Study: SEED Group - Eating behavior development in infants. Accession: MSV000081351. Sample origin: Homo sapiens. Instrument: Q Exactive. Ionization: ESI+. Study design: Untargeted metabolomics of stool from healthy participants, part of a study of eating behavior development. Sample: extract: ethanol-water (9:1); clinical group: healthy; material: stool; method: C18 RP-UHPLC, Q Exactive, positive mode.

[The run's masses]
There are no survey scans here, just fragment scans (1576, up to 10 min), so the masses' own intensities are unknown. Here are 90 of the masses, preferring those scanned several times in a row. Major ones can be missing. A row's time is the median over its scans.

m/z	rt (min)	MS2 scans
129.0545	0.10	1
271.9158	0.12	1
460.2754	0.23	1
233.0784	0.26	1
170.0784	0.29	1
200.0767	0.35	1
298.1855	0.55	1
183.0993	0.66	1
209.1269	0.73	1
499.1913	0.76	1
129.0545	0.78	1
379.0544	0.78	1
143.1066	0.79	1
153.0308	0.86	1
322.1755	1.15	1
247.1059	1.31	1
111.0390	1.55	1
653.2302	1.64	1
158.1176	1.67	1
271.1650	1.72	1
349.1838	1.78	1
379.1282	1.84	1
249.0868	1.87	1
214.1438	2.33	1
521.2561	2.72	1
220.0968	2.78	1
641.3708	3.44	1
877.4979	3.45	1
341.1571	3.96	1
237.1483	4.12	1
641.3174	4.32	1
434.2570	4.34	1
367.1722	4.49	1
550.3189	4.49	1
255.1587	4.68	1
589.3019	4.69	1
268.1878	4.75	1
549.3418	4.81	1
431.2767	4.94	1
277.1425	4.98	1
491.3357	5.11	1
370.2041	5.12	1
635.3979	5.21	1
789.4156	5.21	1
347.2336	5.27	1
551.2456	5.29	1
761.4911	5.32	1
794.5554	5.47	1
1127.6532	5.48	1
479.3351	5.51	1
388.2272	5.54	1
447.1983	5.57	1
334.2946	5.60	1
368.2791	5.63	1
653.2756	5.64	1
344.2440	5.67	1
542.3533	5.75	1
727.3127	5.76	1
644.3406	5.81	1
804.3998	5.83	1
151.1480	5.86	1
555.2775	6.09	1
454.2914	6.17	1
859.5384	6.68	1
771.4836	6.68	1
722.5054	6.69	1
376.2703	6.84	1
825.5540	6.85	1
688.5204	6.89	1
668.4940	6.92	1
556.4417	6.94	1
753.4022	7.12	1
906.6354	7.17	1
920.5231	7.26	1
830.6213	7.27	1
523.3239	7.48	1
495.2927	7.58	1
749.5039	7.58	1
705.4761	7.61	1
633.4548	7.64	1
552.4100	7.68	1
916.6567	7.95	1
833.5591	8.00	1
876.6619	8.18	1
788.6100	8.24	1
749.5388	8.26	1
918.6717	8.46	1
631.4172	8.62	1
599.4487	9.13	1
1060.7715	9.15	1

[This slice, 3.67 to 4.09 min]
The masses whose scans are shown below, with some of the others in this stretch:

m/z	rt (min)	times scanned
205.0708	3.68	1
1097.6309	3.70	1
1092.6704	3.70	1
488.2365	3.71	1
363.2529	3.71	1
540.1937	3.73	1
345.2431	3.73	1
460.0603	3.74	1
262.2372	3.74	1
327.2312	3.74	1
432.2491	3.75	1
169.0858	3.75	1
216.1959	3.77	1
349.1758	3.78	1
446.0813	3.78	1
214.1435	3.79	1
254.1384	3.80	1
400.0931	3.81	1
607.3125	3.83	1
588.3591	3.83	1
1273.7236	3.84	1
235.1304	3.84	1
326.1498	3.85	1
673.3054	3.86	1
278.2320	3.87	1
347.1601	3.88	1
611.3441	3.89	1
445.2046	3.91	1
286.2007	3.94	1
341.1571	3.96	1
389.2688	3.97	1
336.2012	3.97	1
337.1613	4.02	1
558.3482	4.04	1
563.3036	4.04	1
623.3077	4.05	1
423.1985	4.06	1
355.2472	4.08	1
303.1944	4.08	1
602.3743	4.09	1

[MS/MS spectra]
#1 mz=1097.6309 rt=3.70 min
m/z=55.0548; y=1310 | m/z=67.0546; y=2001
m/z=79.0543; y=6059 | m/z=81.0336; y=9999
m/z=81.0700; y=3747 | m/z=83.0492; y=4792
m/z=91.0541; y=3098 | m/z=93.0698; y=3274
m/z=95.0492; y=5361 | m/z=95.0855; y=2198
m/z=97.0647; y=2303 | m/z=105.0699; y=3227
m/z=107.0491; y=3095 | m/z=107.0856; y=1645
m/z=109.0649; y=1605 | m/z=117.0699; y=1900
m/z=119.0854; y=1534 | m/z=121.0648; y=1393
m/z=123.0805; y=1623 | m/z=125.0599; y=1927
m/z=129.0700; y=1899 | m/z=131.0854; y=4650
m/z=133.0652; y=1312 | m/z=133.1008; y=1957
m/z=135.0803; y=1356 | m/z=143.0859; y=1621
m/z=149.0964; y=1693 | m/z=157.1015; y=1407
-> Tentatively OCCOCCOCCOCCOCCOCCOCCOCCOCCOCCOCCOCCOCCOCCOCCOCCOCCOCCOCCOCCOCCOCCOCCOCCO (C48H98O25, [M+Na]+). Another ion of the same compound would help confirm this. (p = 0.57)

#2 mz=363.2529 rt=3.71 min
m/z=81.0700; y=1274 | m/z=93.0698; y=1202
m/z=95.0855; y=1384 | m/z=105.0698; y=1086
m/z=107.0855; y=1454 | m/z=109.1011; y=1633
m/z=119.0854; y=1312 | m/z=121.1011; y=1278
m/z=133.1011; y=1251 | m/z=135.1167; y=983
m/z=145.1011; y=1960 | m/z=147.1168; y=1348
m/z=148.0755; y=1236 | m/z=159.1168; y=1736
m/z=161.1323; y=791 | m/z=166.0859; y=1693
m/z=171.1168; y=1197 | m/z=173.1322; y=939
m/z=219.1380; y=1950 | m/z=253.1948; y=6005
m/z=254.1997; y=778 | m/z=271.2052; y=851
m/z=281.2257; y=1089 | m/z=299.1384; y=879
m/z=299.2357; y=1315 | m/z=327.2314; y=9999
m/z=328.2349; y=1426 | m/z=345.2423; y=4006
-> C22H35O4+; most likely C22H34O4 as [M+H]+. No structure assigned. (p = 0.82).
Candidates, with the chance of each:
  0.12 Dinorhyocholic acid, CC(C(=O)O)C1CCC2C3C(O)C(O)C4CC(O)CCC4(C)C3CCC12C as [M+H-H2O]+
  0.09 CC1C(=O)OC2CC3C4CCC5CC(O)C(O)CC5(C)C4CCC3(C)C21 as [M+H]+
  0.08 CC(C(=O)O)C1CCC2C3CCC4CC(O)CCC4(C)C3C(=O)CC12C as [M+H]+
  0.07 Dinoravicholic acid, CC(C(=O)O)C1C(O)CC2C3C(O)CC4CC(O)CCC4(C)C3CCC21C as [M+H-H2O]+
  0.64 other

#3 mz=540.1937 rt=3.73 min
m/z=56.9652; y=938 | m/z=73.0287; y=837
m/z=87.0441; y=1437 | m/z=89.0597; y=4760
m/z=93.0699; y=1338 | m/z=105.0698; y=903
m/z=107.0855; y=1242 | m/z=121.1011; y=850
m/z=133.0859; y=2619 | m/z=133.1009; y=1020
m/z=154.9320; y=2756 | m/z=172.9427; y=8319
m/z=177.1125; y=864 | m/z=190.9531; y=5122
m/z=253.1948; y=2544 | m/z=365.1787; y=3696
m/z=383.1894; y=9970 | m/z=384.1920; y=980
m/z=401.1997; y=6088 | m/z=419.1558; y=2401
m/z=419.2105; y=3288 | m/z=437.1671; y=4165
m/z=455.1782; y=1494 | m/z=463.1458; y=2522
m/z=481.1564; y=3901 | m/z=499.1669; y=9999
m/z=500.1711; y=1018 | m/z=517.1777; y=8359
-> Small ions: 107.0855 C8H11+, 105.0698 C8H9+, 93.0699 C7H9+, 89.0597 C4H9O2+, 87.0441 C4H7O2+. No formula scored well. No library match.

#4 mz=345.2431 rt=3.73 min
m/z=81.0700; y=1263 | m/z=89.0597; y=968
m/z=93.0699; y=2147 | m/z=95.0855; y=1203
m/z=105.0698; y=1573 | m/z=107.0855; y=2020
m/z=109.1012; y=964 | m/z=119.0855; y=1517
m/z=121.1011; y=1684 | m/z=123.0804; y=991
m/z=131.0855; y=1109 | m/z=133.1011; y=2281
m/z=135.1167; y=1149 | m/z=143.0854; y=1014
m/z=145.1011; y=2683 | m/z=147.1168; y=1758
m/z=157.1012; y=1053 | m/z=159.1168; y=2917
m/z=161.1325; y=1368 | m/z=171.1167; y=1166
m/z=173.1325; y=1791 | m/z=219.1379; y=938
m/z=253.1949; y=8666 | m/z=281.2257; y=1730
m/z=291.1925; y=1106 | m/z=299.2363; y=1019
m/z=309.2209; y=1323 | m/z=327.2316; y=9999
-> Appears at about the same time as scan 2, and together they fit one molecule, C22H34O4, as [M+H]+ there and [M+H-H2O]+ here. So this ion is probably C22H33O3+.

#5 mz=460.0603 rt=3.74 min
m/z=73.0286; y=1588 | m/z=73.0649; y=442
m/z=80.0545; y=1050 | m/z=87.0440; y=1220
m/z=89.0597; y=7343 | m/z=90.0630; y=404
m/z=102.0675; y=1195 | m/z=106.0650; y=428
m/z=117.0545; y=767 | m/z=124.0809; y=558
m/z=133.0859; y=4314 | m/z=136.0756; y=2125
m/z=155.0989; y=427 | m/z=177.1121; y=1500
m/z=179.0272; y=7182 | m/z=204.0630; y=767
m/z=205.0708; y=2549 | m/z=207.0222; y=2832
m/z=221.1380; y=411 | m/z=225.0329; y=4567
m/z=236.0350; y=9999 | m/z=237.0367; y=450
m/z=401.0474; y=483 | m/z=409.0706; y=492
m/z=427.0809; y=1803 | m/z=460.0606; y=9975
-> Small ions: 117.0545 C5H9O3+, 89.0597 C4H9O2+, 87.0440 C4H7O2+, 73.0286 C3H5O2+. Formula candidates: C23H14N3O6S+ 0.09. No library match.

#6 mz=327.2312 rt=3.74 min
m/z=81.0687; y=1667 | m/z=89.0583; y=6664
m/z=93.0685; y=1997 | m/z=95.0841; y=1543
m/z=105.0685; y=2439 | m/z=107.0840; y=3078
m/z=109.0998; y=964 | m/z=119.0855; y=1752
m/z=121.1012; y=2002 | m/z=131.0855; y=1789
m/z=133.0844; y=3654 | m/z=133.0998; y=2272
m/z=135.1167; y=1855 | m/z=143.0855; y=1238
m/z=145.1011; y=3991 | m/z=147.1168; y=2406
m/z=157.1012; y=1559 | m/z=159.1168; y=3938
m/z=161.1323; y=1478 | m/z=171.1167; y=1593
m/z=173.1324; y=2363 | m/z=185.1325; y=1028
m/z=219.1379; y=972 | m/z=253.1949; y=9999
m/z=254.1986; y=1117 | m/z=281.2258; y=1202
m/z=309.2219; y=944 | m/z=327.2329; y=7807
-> Appears at about the same time as scan 2, and together they fit one molecule, C22H34O4, as [M+H]+ there and [M+H-2H2O]+ here. That would make the ion C22H31O2+.

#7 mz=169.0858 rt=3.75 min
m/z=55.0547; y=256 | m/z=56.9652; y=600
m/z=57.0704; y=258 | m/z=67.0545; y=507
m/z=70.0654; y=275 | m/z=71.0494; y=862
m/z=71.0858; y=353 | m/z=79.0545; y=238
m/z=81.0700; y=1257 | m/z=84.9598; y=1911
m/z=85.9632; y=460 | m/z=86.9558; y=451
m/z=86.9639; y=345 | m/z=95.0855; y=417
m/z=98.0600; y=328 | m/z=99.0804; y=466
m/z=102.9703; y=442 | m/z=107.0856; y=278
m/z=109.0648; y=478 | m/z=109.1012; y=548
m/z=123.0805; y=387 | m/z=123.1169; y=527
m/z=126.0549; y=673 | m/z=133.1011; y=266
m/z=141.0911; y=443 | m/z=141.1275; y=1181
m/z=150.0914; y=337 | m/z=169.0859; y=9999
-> Losses from the precursor: CO to 141.0911, CH2O2 to 123.0805, C2H4O2 to 109.0648, C2H2O3 to 95.0855. Small ions: 126.0549 C6H8NO2+, 109.1012 C8H13+, 81.0700 C6H9+, 71.0494 C4H7O+, 67.0545 C5H7+. No formula scored well. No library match.

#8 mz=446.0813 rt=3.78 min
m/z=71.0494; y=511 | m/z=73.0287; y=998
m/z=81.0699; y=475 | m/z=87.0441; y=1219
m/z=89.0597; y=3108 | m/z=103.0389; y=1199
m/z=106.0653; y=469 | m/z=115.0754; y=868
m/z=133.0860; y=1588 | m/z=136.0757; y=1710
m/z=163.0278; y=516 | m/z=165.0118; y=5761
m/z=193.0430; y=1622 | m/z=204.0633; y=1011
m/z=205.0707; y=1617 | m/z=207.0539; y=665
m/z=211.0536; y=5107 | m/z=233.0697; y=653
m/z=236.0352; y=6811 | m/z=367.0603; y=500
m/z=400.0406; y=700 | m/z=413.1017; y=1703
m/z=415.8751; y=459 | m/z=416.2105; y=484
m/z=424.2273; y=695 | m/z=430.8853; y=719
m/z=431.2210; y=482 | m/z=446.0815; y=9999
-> Losses from the precursor: C2H6O to 400.0406. Small ions: 136.0757 C8H10NO+, 103.0389 C4H7O3+, 89.0597 C4H9O2+, 87.0441 C4H7O2+, 73.0287 C3H5O2+. No formula scored well. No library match.

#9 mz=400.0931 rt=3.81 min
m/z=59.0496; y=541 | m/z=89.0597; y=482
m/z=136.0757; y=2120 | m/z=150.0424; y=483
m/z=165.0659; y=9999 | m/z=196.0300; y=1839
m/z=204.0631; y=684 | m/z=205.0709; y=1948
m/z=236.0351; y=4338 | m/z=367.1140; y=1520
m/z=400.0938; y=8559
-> Small ions: 136.0757 C8H10NO+, 59.0496 C3H7O+. Formula candidates: C17H17F3N3O3S+ 0.46. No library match.

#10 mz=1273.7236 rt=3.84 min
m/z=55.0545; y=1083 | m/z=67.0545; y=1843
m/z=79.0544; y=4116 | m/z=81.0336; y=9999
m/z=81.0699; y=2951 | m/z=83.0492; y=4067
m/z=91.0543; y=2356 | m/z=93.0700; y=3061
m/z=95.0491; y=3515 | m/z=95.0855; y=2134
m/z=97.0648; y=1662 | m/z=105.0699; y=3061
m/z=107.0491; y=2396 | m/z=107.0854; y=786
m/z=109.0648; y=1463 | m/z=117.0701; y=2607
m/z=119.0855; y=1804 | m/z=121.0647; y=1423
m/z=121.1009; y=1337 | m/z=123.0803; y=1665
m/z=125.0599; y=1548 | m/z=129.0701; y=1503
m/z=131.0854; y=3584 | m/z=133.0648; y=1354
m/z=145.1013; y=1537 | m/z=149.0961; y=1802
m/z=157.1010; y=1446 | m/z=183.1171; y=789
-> Small ions: 131.0854 C10H11+, 93.0700 C7H9+, 83.0492 C5H7O+, 81.0336 C5H5O+, 79.0544 C6H7+. No formula scored well. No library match.

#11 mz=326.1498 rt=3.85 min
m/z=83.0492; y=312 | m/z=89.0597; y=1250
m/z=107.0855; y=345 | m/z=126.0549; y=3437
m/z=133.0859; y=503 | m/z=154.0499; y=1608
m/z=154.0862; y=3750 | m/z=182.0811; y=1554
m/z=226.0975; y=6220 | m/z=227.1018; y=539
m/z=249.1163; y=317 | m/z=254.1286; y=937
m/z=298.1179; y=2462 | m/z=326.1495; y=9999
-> Losses from the precursor: C2H4 to 298.1179. Small ions: 154.0862 C8H12NO2+, 154.0499 C7H8NO3+, 126.0549 C6H8NO2+, 107.0855 C8H11+, 89.0597 C4H9O2+. Formula candidates: C18H20N3O3+ 0.67. If right, neutral C18H19N3O3, [M+H]+. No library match.

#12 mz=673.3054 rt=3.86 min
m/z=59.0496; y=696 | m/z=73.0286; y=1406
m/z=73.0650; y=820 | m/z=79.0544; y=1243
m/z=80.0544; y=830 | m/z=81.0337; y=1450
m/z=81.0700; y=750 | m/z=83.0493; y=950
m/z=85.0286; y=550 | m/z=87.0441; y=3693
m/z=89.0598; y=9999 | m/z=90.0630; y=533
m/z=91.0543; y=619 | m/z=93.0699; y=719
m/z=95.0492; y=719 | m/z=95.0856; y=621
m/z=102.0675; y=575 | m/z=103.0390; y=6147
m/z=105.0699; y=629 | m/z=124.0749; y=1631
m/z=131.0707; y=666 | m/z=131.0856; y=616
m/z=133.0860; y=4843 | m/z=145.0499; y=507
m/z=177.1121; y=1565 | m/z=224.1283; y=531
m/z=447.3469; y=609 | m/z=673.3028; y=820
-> Small ions: 103.0390 C4H7O3+, 89.0598 C4H9O2+, 87.0441 C4H7O2+, 81.0337 C5H5O+, 73.0286 C3H5O2+. Formula candidates: C32H49O15+ 0.74. If right, neutral C32H48O15, [M+H]+. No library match.

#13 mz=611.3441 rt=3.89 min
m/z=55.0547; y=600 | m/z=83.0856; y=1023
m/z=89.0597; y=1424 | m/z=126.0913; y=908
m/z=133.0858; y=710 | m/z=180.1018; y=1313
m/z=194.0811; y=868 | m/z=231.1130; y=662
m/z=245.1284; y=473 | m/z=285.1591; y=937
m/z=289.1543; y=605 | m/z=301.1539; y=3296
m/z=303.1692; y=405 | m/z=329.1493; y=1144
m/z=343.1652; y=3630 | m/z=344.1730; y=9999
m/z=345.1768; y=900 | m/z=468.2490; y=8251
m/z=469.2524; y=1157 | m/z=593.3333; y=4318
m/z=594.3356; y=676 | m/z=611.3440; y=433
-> C33H47N4O7+; most likely C33H46N4O7 as [M+H]+. No structure assigned. (p = 0.97)

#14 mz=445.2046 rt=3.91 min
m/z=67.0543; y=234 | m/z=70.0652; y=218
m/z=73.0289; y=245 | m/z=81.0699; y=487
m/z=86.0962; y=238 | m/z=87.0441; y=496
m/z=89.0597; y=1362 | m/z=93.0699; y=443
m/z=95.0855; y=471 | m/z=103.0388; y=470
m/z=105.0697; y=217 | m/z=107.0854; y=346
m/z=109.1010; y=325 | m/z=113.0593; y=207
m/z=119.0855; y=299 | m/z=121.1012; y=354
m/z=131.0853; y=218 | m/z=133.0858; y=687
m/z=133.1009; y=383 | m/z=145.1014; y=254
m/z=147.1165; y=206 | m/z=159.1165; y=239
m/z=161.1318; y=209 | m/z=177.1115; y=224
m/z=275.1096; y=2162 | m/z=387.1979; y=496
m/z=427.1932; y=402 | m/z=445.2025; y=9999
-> Losses from the precursor: H2O to 427.1932. Small ions: 103.0388 C4H7O3+, 95.0855 C7H11+, 89.0597 C4H9O2+, 87.0441 C4H7O2+, 81.0699 C6H9+. No formula scored well. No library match.

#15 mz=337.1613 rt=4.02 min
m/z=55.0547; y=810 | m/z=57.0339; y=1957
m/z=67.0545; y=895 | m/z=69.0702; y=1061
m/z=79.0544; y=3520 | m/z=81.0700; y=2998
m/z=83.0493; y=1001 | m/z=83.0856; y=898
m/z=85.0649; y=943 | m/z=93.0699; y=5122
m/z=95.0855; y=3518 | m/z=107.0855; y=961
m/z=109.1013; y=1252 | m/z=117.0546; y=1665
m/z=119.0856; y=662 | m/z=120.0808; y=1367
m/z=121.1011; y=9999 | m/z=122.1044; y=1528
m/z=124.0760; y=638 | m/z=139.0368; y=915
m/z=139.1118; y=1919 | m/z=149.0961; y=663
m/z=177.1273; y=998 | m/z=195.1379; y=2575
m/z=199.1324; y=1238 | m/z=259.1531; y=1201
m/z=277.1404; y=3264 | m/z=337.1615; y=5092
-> Losses from the precursor: C2H4O2 to 277.1404. Small ions: 121.1011 C9H13+, 95.0855 C7H11+, 93.0699 C7H9+, 81.0700 C6H9+, 79.0544 C6H7+. Formula candidates: C14H29N2O3S2+ 0.14. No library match.

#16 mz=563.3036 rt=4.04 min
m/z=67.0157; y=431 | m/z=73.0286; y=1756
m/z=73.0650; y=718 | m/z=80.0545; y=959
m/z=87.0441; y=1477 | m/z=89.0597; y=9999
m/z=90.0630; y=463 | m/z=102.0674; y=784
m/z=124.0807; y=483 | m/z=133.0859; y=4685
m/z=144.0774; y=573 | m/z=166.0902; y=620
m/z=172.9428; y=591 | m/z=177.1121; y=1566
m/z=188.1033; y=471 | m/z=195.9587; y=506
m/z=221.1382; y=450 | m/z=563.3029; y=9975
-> C25H48NaO12+; most likely C25H48O12 as [M+Na]+. No structure assigned. Another ion of the same compound would help confirm this. (p = 0.83)

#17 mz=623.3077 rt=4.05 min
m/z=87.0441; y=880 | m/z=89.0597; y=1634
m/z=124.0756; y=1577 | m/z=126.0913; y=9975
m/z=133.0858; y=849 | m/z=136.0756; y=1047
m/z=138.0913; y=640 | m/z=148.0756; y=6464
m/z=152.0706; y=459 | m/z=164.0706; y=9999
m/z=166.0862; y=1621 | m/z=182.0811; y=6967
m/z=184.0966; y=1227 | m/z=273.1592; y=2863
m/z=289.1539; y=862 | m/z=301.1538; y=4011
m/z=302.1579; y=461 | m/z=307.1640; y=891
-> Tentative composition C33H43N4O8+. A better scan would help confirm this. (p = 0.87)

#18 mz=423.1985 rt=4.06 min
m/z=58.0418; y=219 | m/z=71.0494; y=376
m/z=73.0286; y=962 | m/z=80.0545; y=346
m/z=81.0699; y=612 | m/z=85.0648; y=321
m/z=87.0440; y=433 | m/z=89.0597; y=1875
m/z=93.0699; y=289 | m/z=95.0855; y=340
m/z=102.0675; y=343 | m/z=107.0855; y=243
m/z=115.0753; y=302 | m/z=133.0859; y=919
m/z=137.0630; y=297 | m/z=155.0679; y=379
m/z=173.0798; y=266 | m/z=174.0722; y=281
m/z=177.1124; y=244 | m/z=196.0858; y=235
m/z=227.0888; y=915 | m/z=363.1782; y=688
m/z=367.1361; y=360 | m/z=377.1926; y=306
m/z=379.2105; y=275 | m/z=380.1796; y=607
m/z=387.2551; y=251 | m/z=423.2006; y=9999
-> Losses from the precursor: CO2 to 379.2105, CH2O2 to 377.1926, C4H8 to 367.1361, C2H4O2 to 363.1782. C20H32NaO8+; most likely C20H32O8 as [M+Na]+. No structure assigned. (p = 0.79)

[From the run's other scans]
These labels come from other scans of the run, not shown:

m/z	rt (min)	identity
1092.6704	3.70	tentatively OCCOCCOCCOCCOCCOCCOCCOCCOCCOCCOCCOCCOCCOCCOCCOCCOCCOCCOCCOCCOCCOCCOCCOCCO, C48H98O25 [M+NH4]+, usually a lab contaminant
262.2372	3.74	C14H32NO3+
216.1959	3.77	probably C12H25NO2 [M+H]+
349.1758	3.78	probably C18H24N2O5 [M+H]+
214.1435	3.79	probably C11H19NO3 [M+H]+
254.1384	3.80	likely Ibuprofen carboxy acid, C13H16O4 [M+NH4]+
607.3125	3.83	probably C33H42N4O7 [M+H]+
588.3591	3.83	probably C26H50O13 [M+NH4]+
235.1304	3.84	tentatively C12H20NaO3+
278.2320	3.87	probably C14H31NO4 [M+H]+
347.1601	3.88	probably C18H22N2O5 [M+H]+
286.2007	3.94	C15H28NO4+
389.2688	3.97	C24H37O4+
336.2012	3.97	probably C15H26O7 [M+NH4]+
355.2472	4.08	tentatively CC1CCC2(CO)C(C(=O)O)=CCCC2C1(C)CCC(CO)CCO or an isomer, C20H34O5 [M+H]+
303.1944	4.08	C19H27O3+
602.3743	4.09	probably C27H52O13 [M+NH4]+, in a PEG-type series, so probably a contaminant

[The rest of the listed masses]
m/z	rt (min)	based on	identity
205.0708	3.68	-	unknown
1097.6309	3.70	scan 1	tentatively OCCOCCOCCOCCOCCOCCOCCOCCOCCOCCOCCOCCOCCOCCOCCOCCOCCOCCOCCOCCOCCOCCOCCOCCO, C48H98O25 [M+Na]+, usually a lab contaminant
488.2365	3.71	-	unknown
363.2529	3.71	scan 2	probably C22H34O4 [M+H]+
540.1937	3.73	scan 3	unknown
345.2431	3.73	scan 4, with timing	probably [M+H-H2O]+ of the molecule that gives 363.2529 (C22H34O4)
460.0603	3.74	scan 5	unknown
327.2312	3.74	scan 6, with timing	probably [M+H-2H2O]+ of the molecule that gives 363.2529 (C22H34O4)
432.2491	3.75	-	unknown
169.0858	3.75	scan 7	unknown
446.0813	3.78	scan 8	unknown
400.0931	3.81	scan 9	unknown
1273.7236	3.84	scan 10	unknown
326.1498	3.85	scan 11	unknown
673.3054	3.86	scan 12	unknown
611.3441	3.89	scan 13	probably C33H46N4O7 [M+H]+
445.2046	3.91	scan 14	unknown
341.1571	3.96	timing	probably [M+Na]+ of the molecule that gives 336.2012 (C15H26O7)
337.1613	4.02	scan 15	unknown
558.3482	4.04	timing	probably [M+NH4]+ of the molecule that gives 563.3036 (C25H48O12)
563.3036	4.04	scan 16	probably C25H48O12 [M+Na]+
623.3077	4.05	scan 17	tentatively C33H43N4O8+
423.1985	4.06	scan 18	probably C20H32O8 [M+Na]+

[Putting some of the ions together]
- At 3.71 min, 3 masses probably come from one molecule, C22H34O4: 363.2529 [M+H]+, 345.2431 [M+H-H2O]+ and 327.2312 [M+H-2H2O]+.
- At 3.97 min, 2 masses probably come from one molecule, C15H26O7: 336.2012 [M+NH4]+ and 341.1571 [M+Na]+.
- At 4.04 min, 2 masses probably come from one molecule, C25H48O12: 563.3036 [M+Na]+ and 558.3482 [M+NH4]+.